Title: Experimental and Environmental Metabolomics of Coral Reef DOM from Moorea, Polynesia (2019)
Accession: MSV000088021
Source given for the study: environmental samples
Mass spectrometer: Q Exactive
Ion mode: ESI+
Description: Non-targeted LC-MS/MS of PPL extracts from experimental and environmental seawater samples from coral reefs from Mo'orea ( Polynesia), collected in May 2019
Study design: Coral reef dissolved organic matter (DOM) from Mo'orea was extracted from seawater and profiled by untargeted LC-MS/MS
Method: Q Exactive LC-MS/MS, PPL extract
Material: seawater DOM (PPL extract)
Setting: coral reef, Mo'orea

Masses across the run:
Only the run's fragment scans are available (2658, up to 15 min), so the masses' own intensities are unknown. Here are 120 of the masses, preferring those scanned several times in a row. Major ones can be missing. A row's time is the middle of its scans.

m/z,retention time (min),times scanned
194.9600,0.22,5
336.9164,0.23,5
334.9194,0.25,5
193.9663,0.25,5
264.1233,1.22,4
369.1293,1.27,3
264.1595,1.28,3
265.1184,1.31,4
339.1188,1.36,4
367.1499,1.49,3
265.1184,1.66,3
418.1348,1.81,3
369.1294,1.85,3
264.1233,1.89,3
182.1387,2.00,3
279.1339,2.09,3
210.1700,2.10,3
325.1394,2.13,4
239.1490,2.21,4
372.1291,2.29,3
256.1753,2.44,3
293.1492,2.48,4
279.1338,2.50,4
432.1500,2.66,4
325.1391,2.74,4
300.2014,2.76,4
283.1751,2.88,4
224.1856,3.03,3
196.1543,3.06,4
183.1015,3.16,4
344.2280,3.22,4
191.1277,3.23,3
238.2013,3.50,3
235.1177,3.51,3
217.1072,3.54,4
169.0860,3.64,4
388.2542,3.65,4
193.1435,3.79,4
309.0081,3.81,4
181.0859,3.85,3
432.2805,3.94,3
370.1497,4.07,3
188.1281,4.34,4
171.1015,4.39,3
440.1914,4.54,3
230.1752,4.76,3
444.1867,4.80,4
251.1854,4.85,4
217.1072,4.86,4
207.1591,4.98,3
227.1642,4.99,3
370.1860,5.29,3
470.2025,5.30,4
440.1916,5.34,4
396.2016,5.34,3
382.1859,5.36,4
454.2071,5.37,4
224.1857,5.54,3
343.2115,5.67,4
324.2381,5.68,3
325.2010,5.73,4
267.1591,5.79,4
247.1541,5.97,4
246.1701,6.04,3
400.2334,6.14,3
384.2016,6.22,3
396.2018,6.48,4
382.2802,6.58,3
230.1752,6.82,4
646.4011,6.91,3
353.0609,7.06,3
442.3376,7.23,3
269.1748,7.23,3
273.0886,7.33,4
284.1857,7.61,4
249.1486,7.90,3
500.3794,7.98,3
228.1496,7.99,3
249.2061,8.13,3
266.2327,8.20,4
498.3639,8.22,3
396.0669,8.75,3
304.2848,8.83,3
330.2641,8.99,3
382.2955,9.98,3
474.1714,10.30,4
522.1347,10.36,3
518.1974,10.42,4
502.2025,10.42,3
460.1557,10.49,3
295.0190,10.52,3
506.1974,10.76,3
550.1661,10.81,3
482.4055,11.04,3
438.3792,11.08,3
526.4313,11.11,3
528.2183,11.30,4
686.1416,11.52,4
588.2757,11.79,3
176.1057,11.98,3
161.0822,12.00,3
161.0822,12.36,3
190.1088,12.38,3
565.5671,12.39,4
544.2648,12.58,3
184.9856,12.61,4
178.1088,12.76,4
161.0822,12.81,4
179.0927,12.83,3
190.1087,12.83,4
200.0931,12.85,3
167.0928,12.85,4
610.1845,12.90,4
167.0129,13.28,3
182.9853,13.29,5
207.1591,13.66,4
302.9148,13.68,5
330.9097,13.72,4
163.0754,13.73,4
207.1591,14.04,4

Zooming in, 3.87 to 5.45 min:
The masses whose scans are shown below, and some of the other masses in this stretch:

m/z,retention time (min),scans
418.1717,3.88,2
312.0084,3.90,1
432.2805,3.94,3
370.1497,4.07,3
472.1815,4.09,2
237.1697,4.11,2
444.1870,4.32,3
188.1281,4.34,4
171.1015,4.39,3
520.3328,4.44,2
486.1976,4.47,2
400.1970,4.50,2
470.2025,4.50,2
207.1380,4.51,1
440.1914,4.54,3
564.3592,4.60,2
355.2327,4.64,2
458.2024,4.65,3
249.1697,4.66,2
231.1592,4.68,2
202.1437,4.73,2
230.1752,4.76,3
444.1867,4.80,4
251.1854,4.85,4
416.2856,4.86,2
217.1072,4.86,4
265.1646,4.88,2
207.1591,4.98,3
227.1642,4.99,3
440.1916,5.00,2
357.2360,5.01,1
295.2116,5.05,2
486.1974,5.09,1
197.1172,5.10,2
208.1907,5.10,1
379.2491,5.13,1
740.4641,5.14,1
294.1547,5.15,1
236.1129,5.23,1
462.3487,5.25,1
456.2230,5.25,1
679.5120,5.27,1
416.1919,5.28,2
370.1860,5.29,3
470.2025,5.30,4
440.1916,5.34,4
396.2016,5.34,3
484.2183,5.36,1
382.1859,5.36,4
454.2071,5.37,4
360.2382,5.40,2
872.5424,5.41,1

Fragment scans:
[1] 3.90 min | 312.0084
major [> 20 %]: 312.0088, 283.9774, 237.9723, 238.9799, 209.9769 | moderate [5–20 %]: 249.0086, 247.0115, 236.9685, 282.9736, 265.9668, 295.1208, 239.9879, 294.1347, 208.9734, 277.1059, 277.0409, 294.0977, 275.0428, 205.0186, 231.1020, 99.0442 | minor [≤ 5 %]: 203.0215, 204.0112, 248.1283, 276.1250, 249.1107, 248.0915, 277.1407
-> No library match. Formula candidates: C13H11ClNO4S+, score 0.13. Neutral losses: C2H4 to 283.9774, C2H6O to 265.9668. Small ions: 99.0442 C5H7O2+.

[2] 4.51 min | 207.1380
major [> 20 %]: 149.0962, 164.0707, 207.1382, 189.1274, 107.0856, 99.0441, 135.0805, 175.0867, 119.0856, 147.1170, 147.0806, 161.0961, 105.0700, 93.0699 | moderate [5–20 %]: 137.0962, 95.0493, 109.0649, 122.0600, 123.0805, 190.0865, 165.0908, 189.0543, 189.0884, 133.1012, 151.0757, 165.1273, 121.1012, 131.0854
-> Likely formula C13H18O2 ([M+H]+, ion C13H19O2+). Estimated probability 0.74.
Fragment ions: 93.0699 = C7H9+; 95.0493 = C6H7O+; 99.0441 = C5H7O2+; 105.0700 = C8H9+; 107.0856 = C8H11+; 109.0649 = C7H9O+ (C6H10O lost); 119.0856 = C9H11+ (C4H8O2 lost); 121.1012 = C9H13+ (C4H6O2 lost); 123.0805 = C8H11O+ (C5H8O lost); 131.0854 = C10H11+ (C3H8O2 lost); 133.1012 = C10H13+ (C3H6O2 lost); 135.0805 = C9H11O+ (C4H8O lost); 137.0962 = C9H13O+ (C4H6O lost); 147.0806 = C10H11O+ (C3H8O lost); 147.1170 = C11H15+ (C2H4O2 lost); 149.0962 = C10H13O+ (C3H6O lost); 151.0757 = C9H11O2+ (C4H8 lost); 161.0961 = C11H13O+ (C2H6O lost); 165.0908 = C10H13O2+ (C3H6 lost); 165.1273 = C11H17O+ (C2H2O lost); 189.1274 = C13H17O+ (H2O lost); 207.1382 = C13H19O2+ (precursor)

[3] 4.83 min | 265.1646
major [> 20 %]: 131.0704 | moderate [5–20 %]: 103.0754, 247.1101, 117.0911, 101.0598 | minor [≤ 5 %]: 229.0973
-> Likely formula C12H24O6 ([M+H]+, ion C12H25O6+). Estimated probability 0.73.
Structure candidates for C12H24O6 [M+H]+, most likely first: 18-Crown-6, C1COCCOCCOCCOCCOCCO1 0.19; CC(O)COC(C)COC(C)COC(C)C(=O)O (in silico) 0.04; 2-[2-(2-hydroxypropoxy)propoxy]propyl 2-hydroxypropanoate, CC(O)COC(C)COC(C)COC(=O)C(C)O 0.03; not listed 0.74
Fragment ions: 101.0598 = C5H9O2+; 103.0754 = C5H11O2+; 117.0911 = C6H13O2+; 131.0704 = C6H11O3+

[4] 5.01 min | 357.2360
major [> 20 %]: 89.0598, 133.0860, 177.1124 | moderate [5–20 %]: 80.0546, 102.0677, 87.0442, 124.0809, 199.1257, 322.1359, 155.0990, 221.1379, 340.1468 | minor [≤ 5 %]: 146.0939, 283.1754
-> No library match. No confident formula. Small ions: 133.0860 C6H13O3+, 89.0598 C4H9O2+, 87.0442 C4H7O2+. Possible markers: 133.0860 (polyethylene glycol unit), 89.0598 (polyethylene glycol unit).

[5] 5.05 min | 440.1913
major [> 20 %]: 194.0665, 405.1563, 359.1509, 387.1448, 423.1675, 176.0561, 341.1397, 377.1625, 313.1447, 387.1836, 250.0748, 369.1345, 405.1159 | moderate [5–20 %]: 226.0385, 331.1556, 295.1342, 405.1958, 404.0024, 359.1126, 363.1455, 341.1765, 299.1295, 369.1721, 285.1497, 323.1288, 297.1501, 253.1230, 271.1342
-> Best ion formula, uncertain: C21H30NO9+.

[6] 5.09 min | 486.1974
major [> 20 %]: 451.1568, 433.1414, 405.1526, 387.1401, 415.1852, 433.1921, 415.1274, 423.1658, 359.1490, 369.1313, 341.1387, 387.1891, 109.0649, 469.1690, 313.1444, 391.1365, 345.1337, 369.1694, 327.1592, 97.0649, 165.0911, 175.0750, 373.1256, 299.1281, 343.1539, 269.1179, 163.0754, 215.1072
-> Best ion formula, uncertain: C22H32NO11+. Estimated probability 0.88.
Fragment ions: 97.0649 = C6H9O+; 109.0649 = C7H9O+; 163.0754 = C10H11O2+; 165.0911 = C10H13O2+; 175.0750 = C11H11O2+; 215.1072 = C14H15O2+; 313.1444 = C19H21O4+; 327.1592 = C20H23O4+; 341.1387 = C20H21O5+; 343.1539 = C20H23O5+; 345.1337 = C19H21O6+; 359.1490 = C20H23O6+; 387.1891 = C18H29NO8+•; 423.1658 = C21H27O9+ (CH5NO2 lost)

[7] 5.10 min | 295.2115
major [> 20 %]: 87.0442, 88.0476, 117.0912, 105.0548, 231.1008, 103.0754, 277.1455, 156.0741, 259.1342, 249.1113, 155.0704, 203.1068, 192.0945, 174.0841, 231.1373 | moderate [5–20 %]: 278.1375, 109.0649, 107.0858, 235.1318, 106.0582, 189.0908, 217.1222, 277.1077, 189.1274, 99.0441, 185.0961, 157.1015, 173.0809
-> Best ion formula, uncertain: C14H31O6+. This scan alone may not settle the call. Much of the strong signal is not assigned to this ion.

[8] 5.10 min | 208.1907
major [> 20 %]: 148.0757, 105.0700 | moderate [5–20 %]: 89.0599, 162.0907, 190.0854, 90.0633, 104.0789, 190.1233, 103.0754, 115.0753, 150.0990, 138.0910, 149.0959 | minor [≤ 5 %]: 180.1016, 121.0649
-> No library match. No confident formula.

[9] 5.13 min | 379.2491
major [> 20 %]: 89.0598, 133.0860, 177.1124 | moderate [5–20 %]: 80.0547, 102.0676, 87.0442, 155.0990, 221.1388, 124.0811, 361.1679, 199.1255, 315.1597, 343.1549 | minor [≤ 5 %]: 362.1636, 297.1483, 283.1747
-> Best ion formula, uncertain: C22H35O5+. Estimated probability 0.76.
Fragment ions: 87.0442 = C4H7O2+

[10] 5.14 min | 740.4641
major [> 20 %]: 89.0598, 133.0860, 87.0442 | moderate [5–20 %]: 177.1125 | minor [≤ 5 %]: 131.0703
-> Likely HO-PEG16-OH, OCCOCCOCCOCCOCCOCCOCCOCCOCCOCCOCCOCCOCCOCCOCCOCCO (C32H66O17, [M+NH4]+). Estimated probability 0.82. Likely class: Organooxygen compounds.
Structure candidates for C32H66O17 [M+NH4]+, most likely first: HO-PEG16-OH, OCCOCCOCCOCCOCCOCCOCCOCCOCCOCCOCCOCCOCCOCCOCCOCCO 0.82; not listed 0.18
Fragment ions: 87.0442 = C4H7O2+; 89.0598 = C4H9O2+ (*CCOCCO); 131.0703 = C6H11O3+; 133.0860 = C6H13O3+ (*CCOCCOCCO); 177.1125 = C8H17O4+ (*CCOCCOCCOCCO)

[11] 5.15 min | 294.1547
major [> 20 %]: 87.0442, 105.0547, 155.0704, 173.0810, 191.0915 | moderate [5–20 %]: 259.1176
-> Tentatively 3R-[3R-(3R-Hydroxybutyryloxy)-butyryloxy)buteric acid, CC(O)CC(=O)OC(C)CC(=O)OC(C)CC(=O)O (C12H20O7, [M+NH4]+). Estimated probability 0.70. Likely class: Carboxylic acids and derivatives.
Structure candidates for C12H20O7 [M+NH4]+, most likely first: 3R-[3R-(3R-Hydroxybutyryloxy)-butyryloxy)buteric acid, CC(O)CC(=O)OC(C)CC(=O)OC(C)CC(=O)O 0.70; not listed 0.30
Fragment ions: 87.0442 = C4H7O2+; 105.0547 = C4H9O3+; 155.0704 = C8H11O3+; 173.0810 = C8H13O4+; 191.0915 = C8H15O5+; 259.1176 = C12H19O6+ (H2O + NH3 lost)

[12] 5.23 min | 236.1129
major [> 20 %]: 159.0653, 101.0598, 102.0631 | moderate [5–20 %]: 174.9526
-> Likely triacetin, CC(=O)OCC(COC(C)=O)OC(C)=O (C9H14O6, [M+NH4]+). Estimated probability 0.73.
Structure candidates for C9H14O6 [M+NH4]+, most likely first: triacetin, CC(=O)OCC(COC(C)=O)OC(C)=O 0.73; 1,1-diacetyloxypropan-2-yl acetate, CC(=O)OC(C)C(OC(C)=O)OC(C)=O 0.06; not listed 0.21
Fragment ions: 101.0598 = C5H9O2+; 159.0653 = C7H11O4+ (C2H7NO2 lost)

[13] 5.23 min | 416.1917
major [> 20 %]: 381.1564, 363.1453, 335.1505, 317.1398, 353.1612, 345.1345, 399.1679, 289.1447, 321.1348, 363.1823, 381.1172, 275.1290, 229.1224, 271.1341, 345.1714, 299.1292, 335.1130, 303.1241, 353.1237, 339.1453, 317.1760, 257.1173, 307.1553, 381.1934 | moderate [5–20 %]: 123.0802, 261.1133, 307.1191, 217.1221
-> Likely formula C19H26O9 ([M+NH4]+, ion C19H30NO9+).

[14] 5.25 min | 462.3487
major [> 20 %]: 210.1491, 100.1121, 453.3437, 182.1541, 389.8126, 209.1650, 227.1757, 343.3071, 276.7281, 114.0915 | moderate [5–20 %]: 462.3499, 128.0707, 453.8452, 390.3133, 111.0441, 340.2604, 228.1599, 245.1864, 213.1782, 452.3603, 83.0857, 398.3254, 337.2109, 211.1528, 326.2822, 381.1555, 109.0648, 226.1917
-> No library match. No confident formula. Small ions: 128.0707 C6H10NO2+, 114.0915 C6H12NO+, 111.0441 C6H7O2+, 109.0648 C7H9O+, 100.1121 C6H14N+, 83.0857 C6H11+.

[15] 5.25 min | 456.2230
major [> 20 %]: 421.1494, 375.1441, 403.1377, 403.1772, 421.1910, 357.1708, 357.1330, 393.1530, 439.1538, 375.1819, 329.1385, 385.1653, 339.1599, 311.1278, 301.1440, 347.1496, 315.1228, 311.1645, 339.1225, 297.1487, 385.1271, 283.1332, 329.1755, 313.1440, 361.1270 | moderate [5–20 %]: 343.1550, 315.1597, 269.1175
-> Likely formula C22H30O9 ([M+NH4]+, ion C22H34NO9+).

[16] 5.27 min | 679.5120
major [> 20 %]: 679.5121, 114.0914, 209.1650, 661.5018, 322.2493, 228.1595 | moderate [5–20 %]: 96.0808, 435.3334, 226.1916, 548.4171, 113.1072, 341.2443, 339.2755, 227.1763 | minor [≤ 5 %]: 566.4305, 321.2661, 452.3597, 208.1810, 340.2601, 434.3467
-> Best ion formula, uncertain: C36H67N6O6+. This scan alone may not settle the call. Estimated probability 0.70.
Fragment ions: 96.0808 = C6H10N+; 113.1072 = C6H13N2+; 114.0914 = C6H12NO+; 208.1810 = C12H22N3+; 209.1650 = C12H21N2O+; 226.1916 = C12H24N3O+; 227.1763 = C12H23N2O2+; 228.1595 = C12H22NO3+; 322.2493 = C18H32N3O2+; 339.2755 = C18H35N4O2+; 340.2601 = C18H34N3O3+; 435.3334 = C24H43N4O3+; 452.3597 = C24H46N5O3+; 548.4171 = C30H54N5O4+; 661.5018 = C36H65N6O5+ (H2O lost); 679.5121 = C36H67N6O6+ (precursor)

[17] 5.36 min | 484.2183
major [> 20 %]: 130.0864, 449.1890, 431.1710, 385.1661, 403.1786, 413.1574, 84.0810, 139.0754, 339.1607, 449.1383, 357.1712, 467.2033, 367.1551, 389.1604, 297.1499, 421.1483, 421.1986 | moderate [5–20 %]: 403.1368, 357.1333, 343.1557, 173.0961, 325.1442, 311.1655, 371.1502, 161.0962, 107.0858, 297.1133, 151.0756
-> Best ion formula, uncertain: C23H34NO10+. Estimated probability 0.53.
Fragment ions: 107.0858 = C8H11+; 139.0754 = C8H11O2+; 151.0756 = C9H11O2+; 161.0962 = C11H13O+; 173.0961 = C12H13O+; 325.1442 = C20H21O4+; 357.1333 = C20H21O6+; 367.1551 = C22H23O5+; 371.1502 = C21H23O6+; 389.1604 = C21H25O7+; 421.1483 = C21H25O9+; 431.1710 = C23H27O8+ (2 H2O + NH3 lost)

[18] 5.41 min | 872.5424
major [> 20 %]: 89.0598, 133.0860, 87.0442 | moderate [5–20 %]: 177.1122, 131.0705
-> Likely OCCOCCOCCOCCOCCOCCOCCOCCOCCOCCOCCOCCOCCOCCOCCOCCOCCOCCOCCO (C38H78O20, [M+NH4]+). Estimated probability 0.73. Likely class: Organooxygen compounds.
Structure candidates for C38H78O20 [M+NH4]+, most likely first: OCCOCCOCCOCCOCCOCCOCCOCCOCCOCCOCCOCCOCCOCCOCCOCCOCCOCCOCCO 0.73; not listed 0.27
Fragment ions: 87.0442 = C4H7O2+; 89.0598 = C4H9O2+ (*CCOCCO); 131.0705 = C6H11O3+; 133.0860 = C6H13O3+ (*CCOCCOCCO); 177.1122 = C8H17O4+ (*CCOCCOCCOCCO)

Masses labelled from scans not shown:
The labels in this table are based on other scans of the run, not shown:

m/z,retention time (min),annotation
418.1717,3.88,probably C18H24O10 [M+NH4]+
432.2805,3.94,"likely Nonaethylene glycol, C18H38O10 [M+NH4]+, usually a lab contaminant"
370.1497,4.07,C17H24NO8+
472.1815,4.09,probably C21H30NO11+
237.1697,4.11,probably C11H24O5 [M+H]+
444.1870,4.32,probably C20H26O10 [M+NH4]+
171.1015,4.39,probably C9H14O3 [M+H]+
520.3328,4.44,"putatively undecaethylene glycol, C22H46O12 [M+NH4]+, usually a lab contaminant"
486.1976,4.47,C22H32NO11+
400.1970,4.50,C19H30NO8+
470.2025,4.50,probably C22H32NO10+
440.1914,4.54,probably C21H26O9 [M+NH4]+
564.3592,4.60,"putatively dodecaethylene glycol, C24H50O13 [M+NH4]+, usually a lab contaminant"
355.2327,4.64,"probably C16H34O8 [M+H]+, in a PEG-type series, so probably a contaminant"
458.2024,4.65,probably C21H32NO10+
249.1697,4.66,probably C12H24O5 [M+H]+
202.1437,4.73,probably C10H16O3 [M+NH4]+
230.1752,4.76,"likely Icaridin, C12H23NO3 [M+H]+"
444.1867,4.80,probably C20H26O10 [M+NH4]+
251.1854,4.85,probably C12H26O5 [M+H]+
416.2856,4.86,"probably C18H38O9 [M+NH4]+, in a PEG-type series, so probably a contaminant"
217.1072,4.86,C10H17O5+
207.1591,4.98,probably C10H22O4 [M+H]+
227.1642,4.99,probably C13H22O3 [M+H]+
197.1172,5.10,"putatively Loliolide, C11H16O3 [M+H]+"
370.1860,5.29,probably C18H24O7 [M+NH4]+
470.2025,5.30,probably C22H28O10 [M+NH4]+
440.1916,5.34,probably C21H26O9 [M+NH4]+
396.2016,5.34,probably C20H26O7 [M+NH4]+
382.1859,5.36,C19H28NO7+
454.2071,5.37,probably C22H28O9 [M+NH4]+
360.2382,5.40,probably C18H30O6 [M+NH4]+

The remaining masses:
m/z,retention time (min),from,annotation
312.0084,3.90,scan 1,no label
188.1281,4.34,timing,probably [M+NH4]+ of the molecule that gives 171.1015 (C9H14O3)
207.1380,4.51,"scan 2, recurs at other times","probably C13H18O2 [M+H]+ (perhaps background, or a peak's tail)"
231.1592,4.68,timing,probably [M+H-H2O]+ of the molecule that gives 249.1697 (C12H24O5)
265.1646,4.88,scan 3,probably C12H24O6 [M+H]+
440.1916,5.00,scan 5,tentatively C21H30NO9+
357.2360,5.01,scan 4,no label
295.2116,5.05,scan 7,tentatively C14H31O6+ (the spectrum may be mixed)
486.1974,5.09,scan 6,tentatively C22H32NO11+
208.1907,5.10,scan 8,no label
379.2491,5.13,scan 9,tentatively C22H35O5+
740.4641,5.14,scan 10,"likely HO-PEG16-OH, C32H66O17 [M+NH4]+, usually a lab contaminant"
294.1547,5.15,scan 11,"tentatively 3R-[3R-(3R-Hydroxybutyryloxy)-butyryloxy)buteric acid, C12H20O7 [M+NH4]+"
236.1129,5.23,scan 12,"likely triacetin, C9H14O6 [M+NH4]+"
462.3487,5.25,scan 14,no label
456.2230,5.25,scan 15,probably C22H30O9 [M+NH4]+
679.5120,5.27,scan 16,tentatively C36H67N6O6+
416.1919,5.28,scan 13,probably C19H26O9 [M+NH4]+
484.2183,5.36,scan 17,tentatively C23H34NO10+
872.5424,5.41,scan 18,"likely OCCOCCOCCOCCOCCOCCOCCOCCOCCOCCOCCOCCOCCOCCOCCOCCOCCOCCOCCO, C38H78O20 [M+NH4]+, usually a lab contaminant"

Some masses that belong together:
- At 4.39 min, 2 masses probably come from one molecule, C9H14O3: 171.1015 [M+H]+ and 188.1281 [M+NH4]+.
- At 4.66 min, 2 masses probably come from one molecule, C12H24O5: 249.1697 [M+H]+ and 231.1592 [M+H-H2O]+.